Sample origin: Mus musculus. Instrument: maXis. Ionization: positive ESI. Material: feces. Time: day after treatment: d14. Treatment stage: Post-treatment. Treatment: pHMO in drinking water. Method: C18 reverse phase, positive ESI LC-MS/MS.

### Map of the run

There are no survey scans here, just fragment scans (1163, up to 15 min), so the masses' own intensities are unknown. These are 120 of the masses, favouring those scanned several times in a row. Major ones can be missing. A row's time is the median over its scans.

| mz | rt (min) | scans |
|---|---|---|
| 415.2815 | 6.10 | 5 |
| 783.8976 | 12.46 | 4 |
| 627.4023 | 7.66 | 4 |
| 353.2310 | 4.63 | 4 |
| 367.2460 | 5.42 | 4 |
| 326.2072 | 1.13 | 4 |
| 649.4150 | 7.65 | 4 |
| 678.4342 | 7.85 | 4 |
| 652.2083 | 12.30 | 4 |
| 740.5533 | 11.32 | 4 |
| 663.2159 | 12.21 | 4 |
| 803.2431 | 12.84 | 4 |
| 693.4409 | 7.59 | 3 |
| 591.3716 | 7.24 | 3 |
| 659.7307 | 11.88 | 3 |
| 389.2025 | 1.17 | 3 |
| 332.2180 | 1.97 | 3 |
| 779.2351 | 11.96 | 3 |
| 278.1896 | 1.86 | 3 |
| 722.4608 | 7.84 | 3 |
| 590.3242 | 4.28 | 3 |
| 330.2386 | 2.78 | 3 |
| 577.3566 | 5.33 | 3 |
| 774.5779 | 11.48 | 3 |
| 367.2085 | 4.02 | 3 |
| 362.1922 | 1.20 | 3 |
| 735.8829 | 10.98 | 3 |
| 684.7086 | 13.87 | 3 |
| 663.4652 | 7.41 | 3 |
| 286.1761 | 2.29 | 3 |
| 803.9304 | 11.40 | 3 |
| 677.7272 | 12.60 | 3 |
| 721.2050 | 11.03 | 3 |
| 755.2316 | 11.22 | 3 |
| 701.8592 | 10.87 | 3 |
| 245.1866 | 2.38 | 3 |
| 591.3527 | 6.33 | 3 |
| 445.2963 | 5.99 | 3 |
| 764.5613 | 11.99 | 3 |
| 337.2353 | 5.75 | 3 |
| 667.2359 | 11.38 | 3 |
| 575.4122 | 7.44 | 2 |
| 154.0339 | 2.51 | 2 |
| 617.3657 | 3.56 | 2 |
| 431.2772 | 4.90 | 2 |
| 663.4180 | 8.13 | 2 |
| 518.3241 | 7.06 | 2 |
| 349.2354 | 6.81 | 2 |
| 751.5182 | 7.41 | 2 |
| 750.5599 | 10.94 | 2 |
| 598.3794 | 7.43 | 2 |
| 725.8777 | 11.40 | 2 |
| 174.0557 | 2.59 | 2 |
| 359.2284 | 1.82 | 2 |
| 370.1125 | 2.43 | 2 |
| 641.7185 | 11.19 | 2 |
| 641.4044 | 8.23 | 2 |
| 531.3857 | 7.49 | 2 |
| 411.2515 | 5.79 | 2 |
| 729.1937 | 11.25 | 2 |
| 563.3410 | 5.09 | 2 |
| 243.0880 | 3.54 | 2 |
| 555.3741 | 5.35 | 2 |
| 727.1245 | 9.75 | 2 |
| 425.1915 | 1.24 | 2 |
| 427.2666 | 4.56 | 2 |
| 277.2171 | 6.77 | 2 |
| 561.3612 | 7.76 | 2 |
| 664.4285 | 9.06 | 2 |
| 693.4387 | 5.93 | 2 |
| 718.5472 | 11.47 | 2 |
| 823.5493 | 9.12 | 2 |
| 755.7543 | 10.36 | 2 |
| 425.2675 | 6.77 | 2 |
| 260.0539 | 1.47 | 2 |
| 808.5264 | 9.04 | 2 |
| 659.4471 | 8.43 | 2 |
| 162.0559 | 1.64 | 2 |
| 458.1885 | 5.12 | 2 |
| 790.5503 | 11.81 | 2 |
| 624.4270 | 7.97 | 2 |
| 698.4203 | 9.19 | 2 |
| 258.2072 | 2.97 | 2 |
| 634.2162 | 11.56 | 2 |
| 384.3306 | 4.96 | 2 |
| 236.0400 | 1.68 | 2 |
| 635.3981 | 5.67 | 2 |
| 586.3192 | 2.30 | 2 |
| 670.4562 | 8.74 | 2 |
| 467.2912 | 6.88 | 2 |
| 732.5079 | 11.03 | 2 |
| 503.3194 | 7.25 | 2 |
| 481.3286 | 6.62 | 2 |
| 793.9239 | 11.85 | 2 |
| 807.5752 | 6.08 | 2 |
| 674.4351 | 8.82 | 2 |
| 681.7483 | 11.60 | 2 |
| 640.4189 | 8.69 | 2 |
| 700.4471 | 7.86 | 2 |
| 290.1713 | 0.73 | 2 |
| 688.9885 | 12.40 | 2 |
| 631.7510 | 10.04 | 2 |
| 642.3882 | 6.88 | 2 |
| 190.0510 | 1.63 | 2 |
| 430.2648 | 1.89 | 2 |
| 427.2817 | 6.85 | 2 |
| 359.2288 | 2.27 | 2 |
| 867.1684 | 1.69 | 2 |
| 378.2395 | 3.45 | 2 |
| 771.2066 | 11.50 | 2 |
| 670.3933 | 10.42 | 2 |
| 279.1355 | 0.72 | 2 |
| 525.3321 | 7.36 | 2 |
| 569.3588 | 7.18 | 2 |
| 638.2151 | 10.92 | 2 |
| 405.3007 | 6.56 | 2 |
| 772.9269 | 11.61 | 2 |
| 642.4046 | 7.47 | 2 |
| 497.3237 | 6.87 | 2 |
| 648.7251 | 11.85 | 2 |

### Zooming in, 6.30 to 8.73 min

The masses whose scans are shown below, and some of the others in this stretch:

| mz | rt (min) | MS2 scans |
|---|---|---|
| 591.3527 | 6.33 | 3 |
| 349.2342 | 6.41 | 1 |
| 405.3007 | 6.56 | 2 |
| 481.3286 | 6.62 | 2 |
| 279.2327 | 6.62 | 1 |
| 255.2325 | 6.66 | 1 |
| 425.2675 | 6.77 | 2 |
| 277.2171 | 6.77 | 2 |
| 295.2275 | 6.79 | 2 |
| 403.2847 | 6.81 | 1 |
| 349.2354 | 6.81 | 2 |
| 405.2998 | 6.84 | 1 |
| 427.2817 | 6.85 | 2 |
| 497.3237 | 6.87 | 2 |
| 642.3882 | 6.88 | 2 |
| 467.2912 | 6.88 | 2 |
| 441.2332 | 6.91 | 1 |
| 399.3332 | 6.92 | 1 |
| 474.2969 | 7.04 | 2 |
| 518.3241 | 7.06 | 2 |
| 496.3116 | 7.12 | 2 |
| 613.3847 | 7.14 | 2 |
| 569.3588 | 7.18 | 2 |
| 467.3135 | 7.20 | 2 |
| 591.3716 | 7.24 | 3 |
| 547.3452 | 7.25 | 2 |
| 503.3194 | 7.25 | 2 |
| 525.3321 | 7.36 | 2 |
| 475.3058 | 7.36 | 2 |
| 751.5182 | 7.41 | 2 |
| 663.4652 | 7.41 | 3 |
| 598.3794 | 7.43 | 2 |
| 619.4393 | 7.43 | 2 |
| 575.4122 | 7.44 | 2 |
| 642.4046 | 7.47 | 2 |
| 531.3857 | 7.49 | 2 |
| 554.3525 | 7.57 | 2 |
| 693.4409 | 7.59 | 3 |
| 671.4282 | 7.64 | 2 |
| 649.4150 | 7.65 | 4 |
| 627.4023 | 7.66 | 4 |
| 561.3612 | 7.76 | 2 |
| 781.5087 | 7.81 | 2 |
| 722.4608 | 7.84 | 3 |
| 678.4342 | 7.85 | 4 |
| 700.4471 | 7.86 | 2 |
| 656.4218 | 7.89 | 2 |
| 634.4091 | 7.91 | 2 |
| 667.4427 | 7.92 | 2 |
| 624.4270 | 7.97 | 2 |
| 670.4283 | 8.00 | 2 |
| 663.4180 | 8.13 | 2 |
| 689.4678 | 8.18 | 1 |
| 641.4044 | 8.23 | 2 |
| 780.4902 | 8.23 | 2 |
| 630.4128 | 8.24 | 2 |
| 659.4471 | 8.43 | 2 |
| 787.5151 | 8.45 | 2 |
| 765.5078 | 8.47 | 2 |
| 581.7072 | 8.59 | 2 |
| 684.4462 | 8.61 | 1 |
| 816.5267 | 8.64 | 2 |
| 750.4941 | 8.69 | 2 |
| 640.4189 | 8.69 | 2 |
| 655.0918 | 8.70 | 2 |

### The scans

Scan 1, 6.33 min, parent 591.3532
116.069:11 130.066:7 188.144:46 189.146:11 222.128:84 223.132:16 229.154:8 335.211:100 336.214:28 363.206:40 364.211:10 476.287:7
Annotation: Tentative composition C34H47N4O5+. Estimated probability 0.63.

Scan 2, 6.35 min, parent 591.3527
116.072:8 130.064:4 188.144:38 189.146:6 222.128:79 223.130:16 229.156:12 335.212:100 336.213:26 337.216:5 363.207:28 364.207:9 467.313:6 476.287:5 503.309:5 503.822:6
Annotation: Tentative composition C34H47N4O5+. Estimated probability 0.63.

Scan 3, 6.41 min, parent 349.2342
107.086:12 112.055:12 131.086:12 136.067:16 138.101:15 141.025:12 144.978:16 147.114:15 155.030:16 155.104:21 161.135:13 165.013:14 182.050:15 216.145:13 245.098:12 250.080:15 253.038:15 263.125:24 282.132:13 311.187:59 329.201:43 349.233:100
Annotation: Small ions: 131.086 C10H11+, 107.086 C8H11+.

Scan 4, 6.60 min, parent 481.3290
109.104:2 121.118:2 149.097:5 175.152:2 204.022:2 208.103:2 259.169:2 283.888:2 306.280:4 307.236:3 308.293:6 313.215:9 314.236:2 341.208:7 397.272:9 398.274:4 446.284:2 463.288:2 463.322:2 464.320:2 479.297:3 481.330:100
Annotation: Small ions: 149.097 C10H13O+.

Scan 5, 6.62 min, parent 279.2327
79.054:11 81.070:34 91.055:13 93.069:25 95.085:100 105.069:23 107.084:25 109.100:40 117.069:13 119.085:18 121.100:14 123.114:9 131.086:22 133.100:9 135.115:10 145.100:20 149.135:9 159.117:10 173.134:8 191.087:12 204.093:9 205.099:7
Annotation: Probably FA 18:3, C18H30O2, as [M+H]+. Estimated probability 0.79.

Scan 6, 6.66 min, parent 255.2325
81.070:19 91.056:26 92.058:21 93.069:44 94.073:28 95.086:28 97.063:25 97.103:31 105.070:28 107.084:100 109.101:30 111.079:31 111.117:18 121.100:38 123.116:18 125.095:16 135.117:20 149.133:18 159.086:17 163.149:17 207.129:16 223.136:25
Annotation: Ion formula C16H31O2+; adduct and structure open.

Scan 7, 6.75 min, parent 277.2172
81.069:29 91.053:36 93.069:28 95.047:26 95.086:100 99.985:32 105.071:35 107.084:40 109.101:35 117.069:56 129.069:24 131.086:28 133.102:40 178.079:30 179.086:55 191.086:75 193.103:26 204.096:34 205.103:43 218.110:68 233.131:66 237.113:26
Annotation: Tentative composition C18H29O2+. Much of the strong signal is not assigned to this ion.

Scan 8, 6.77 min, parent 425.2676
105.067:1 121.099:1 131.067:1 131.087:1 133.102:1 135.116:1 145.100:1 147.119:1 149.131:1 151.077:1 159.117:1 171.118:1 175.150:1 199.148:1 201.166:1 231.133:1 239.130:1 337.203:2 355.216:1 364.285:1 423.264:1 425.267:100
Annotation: Tentative composition C25H38NaO4+. A better scan would help confirm this.

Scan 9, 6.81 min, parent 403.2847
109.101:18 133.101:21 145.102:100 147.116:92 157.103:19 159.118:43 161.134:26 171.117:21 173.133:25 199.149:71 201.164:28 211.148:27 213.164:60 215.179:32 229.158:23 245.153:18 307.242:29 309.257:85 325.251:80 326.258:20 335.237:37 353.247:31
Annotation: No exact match. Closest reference: methyl (3alpha)-3-hydroxy-12-oxocholan-24-oate, COC(=O)CCC(C)C1CCC2C3CCC4CC(O)CCC4(C)C3CC(=O)C12C ([M+H]+ 405.2999), shifted by -2.0157 (-H2). That gives C25H38O4 ([M+H]+). The link is tentative.

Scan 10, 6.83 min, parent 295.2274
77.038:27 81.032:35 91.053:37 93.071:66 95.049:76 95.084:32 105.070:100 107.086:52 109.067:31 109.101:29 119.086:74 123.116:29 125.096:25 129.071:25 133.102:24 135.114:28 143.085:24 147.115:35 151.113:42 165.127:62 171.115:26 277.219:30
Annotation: Ion formula C18H31O3+; adduct and structure open. Estimated probability 1.00.

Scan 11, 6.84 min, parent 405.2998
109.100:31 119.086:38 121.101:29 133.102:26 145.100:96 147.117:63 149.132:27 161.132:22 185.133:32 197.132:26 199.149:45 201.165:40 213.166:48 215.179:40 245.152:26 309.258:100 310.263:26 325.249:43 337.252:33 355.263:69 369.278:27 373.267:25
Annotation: Formula C25H40O4, ion [M+H]+. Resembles methyl (3alpha)-3-hydroxy-12-oxocholan-24-oate (COC(=O)CCC(C)C1CCC2C3CCC4CC(O)CCC4(C)C3CC(=O)C12C) but not peak for peak; possibly an isomer. Belongs to Lipids and lipid-like molecules > Steroids and steroid derivatives.

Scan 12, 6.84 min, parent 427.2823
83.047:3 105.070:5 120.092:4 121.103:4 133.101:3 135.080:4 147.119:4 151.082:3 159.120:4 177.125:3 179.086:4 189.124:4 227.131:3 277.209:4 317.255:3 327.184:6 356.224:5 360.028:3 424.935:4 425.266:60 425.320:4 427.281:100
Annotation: Appears at about the same time as scan 11, and the two masses fit one molecule, C25H40O4, as [M+H]+ there and [M+Na]+ here. The ion is then C25H40NaO4+.

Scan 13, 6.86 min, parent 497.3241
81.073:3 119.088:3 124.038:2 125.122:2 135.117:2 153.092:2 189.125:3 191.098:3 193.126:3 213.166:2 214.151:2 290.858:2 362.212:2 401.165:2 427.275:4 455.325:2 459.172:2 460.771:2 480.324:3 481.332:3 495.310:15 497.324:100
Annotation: Tentative composition C29H46NaO5+.

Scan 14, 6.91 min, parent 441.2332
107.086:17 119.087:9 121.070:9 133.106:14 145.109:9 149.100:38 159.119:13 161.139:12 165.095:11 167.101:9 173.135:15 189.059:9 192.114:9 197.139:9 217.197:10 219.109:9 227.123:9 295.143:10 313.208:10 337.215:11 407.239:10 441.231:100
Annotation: Small ions: 161.139 C6H17N4O+, 107.086 C8H11+.

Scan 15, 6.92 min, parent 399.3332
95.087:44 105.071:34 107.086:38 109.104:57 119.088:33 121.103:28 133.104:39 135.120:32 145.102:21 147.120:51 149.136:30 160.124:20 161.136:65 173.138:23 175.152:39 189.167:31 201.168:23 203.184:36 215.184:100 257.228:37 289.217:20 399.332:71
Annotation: Small ions: 145.102 C11H13+, 107.086 C8H11+, 105.071 C8H9+.

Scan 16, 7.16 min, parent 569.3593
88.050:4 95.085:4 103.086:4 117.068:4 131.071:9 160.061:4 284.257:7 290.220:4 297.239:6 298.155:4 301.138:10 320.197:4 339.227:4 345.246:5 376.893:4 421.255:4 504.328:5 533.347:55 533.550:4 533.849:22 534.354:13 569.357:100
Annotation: Small ions: 103.086 C4H11N2O+, 95.085 C7H11+.

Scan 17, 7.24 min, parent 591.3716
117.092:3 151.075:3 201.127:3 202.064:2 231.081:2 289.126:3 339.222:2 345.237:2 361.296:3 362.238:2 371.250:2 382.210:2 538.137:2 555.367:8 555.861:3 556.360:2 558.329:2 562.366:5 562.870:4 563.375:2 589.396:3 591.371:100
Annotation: Neutral losses: CO to 563.375. Small ions: 117.092 C6H13O2+.

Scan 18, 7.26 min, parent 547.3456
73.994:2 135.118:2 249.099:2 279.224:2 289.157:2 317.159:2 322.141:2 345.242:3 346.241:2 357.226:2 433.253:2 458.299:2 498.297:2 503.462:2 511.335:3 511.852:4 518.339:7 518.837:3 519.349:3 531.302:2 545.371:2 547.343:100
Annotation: Neutral losses: CO to 519.349. Small ions: 135.118 C10H15+.

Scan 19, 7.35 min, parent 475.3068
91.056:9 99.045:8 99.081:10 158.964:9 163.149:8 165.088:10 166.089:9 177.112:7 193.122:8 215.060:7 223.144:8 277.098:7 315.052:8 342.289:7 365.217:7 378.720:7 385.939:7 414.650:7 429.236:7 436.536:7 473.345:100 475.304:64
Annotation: Small ions: 163.149 C12H19+, 99.045 C5H7O2+.

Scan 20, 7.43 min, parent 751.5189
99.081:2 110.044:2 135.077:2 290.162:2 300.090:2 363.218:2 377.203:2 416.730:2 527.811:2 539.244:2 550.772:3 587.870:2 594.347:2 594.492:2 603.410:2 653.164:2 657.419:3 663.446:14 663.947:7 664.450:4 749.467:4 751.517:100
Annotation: Not annotated.

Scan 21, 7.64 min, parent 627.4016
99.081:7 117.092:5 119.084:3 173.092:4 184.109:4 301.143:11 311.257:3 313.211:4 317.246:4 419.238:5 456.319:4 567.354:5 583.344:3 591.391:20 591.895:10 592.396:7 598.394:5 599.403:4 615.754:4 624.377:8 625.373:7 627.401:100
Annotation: Neutral losses: CO to 599.403. Small ions: 117.092 C6H13O2+.

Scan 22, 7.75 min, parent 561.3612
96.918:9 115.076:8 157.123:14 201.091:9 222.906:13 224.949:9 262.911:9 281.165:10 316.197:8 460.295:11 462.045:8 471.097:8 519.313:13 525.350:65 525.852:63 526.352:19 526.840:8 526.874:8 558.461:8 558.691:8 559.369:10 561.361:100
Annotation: Neutral losses: C3H6 to 519.313. Small ions: 115.076 C6H11O2+.

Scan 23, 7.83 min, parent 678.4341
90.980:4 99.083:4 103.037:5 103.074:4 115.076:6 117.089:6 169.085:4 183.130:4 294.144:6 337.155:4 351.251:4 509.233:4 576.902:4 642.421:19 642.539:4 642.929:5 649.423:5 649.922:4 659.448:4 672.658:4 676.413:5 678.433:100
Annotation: No confident match or formula.

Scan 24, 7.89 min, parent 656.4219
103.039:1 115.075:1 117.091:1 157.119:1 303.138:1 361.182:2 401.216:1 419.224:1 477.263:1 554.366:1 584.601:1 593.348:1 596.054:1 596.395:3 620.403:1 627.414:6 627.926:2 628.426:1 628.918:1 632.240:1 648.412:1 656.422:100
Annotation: Neutral losses: CO to 628.426, 2 H2O to 620.403. Small ions: 103.039 C4H7O3+.

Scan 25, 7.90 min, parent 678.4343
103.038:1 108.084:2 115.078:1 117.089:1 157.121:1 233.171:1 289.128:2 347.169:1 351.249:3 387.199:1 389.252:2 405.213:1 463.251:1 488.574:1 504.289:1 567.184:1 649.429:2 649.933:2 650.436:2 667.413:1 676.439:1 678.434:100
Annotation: Neutral losses: CO to 650.436. Small ions: 103.038 C4H7O3+.

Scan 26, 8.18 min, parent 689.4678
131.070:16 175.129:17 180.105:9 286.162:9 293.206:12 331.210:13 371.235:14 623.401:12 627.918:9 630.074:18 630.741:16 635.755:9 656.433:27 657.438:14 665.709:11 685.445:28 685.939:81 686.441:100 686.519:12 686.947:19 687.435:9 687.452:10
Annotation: Neutral losses: CH4O to 657.438.

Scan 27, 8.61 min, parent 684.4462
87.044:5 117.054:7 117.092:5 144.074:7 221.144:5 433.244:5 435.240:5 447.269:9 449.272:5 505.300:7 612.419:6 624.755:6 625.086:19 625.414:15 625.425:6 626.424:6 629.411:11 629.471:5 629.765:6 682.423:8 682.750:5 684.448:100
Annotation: Small ions: 117.054 C5H9O3+, 87.044 C4H7O2+.

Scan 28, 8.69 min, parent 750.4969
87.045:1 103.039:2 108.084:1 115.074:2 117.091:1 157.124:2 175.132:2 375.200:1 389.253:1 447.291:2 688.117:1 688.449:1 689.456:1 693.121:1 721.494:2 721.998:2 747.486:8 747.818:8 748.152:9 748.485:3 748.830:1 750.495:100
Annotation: Small ions: 103.039 C4H7O3+, 87.045 C4H7O2+.

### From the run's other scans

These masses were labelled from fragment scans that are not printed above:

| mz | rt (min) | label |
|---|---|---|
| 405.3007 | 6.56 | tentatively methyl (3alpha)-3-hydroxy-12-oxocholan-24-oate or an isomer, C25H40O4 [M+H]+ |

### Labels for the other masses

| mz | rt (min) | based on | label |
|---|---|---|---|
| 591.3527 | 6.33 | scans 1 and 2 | tentatively C34H47N4O5+ |
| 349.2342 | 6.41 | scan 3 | unassigned |
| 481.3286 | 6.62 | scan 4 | unassigned |
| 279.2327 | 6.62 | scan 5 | likely FA 18:3, C18H30O2 [M+H]+ |
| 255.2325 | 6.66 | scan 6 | probably C16H31O2+ |
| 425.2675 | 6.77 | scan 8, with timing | probably [M+Na]+ of the molecule that gives 403.2847 (C25H38O4) |
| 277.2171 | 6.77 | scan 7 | tentatively C18H29O2+ (the spectrum may be mixed) |
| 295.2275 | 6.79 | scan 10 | C18H31O3+ |
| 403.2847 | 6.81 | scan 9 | probably C25H38O4 [M+H]+ |
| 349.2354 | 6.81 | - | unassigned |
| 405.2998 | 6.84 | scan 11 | tentatively methyl (3alpha)-3-hydroxy-12-oxocholan-24-oate or an isomer, C25H40O4 [M+H]+ |
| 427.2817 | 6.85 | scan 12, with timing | probably [M+Na]+ of the molecule that gives 405.2998 (C25H40O4) |
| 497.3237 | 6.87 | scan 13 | tentatively C29H46NaO5+ |
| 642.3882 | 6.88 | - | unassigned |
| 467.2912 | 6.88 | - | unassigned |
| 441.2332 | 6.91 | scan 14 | unassigned |
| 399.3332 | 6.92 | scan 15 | unassigned |
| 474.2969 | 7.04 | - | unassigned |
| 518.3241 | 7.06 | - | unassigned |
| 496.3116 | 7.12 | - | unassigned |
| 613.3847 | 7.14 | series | likely an ethoxylated polymer, in a series with steps of C2H4O |
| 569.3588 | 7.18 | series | likely an ethoxylated polymer, in a series with steps of C2H4O |
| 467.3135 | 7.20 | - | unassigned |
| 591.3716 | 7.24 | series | likely an ethoxylated polymer, in a series with steps of C2H4O |
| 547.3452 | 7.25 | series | likely an ethoxylated polymer, in a series with steps of C2H4O |
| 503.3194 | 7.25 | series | likely an ethoxylated polymer, in a series with steps of C2H4O |
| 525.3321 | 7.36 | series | likely an ethoxylated polymer, in a series with steps of C2H4O |
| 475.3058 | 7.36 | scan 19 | unassigned |
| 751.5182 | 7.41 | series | likely an ethoxylated polymer, in a series with steps of C2H4O |
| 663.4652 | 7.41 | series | likely an ethoxylated polymer, in a series with steps of C2H4O |
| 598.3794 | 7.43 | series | likely an ethoxylated polymer, in a series with steps of C2H4O |
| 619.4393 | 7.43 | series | likely an ethoxylated polymer, in a series with steps of C2H4O |
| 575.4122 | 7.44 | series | likely an ethoxylated polymer, in a series with steps of C2H4O |
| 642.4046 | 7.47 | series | likely an ethoxylated polymer, in a series with steps of C2H4O |
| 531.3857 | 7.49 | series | likely an ethoxylated polymer, in a series with steps of C2H4O |
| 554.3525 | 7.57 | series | likely an ethoxylated polymer, in a series with steps of C2H4O |
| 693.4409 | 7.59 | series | likely an ethoxylated polymer, in a series with steps of C2H4O |
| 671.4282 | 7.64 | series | likely an ethoxylated polymer, in a series with steps of C2H4O |
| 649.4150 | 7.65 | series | likely an ethoxylated polymer, in a series with steps of C2H4O |
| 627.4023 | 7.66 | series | likely an ethoxylated polymer, in a series with steps of C2H4O |
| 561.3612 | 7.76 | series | likely an ethoxylated polymer, in a series with steps of C2H4O |
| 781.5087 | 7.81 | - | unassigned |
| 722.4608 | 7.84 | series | likely an ethoxylated polymer, in a series with steps of C2H4O |
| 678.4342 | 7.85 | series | likely an ethoxylated polymer, in a series with steps of C2H4O |
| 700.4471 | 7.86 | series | likely an ethoxylated polymer, in a series with steps of C2H4O |
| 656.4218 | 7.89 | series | likely an ethoxylated polymer, in a series with steps of C2H4O |
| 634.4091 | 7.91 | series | likely an ethoxylated polymer, in a series with steps of C2H4O |
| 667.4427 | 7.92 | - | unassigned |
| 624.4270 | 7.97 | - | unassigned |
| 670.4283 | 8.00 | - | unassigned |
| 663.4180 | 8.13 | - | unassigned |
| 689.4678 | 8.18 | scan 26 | unassigned |
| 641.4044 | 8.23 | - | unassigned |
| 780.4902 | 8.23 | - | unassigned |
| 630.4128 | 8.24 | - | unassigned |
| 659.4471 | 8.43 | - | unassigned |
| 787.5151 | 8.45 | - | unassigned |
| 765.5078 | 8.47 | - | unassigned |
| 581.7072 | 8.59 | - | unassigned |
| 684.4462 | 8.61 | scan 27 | unassigned |
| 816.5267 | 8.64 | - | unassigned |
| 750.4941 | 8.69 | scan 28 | unassigned |
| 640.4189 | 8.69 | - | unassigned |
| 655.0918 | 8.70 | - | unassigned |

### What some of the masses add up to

- At 6.81 min, 2 masses probably come from one molecule, C25H38O4: 403.2847 [M+H]+ and 425.2675 [M+Na]+.
- At 6.84 min, 2 masses probably come from one molecule, tentatively methyl (3alpha)-3-hydroxy-12-oxocholan-24-oate or an isomer (C25H40O4): 405.2998 [M+H]+ and 427.2817 [M+Na]+.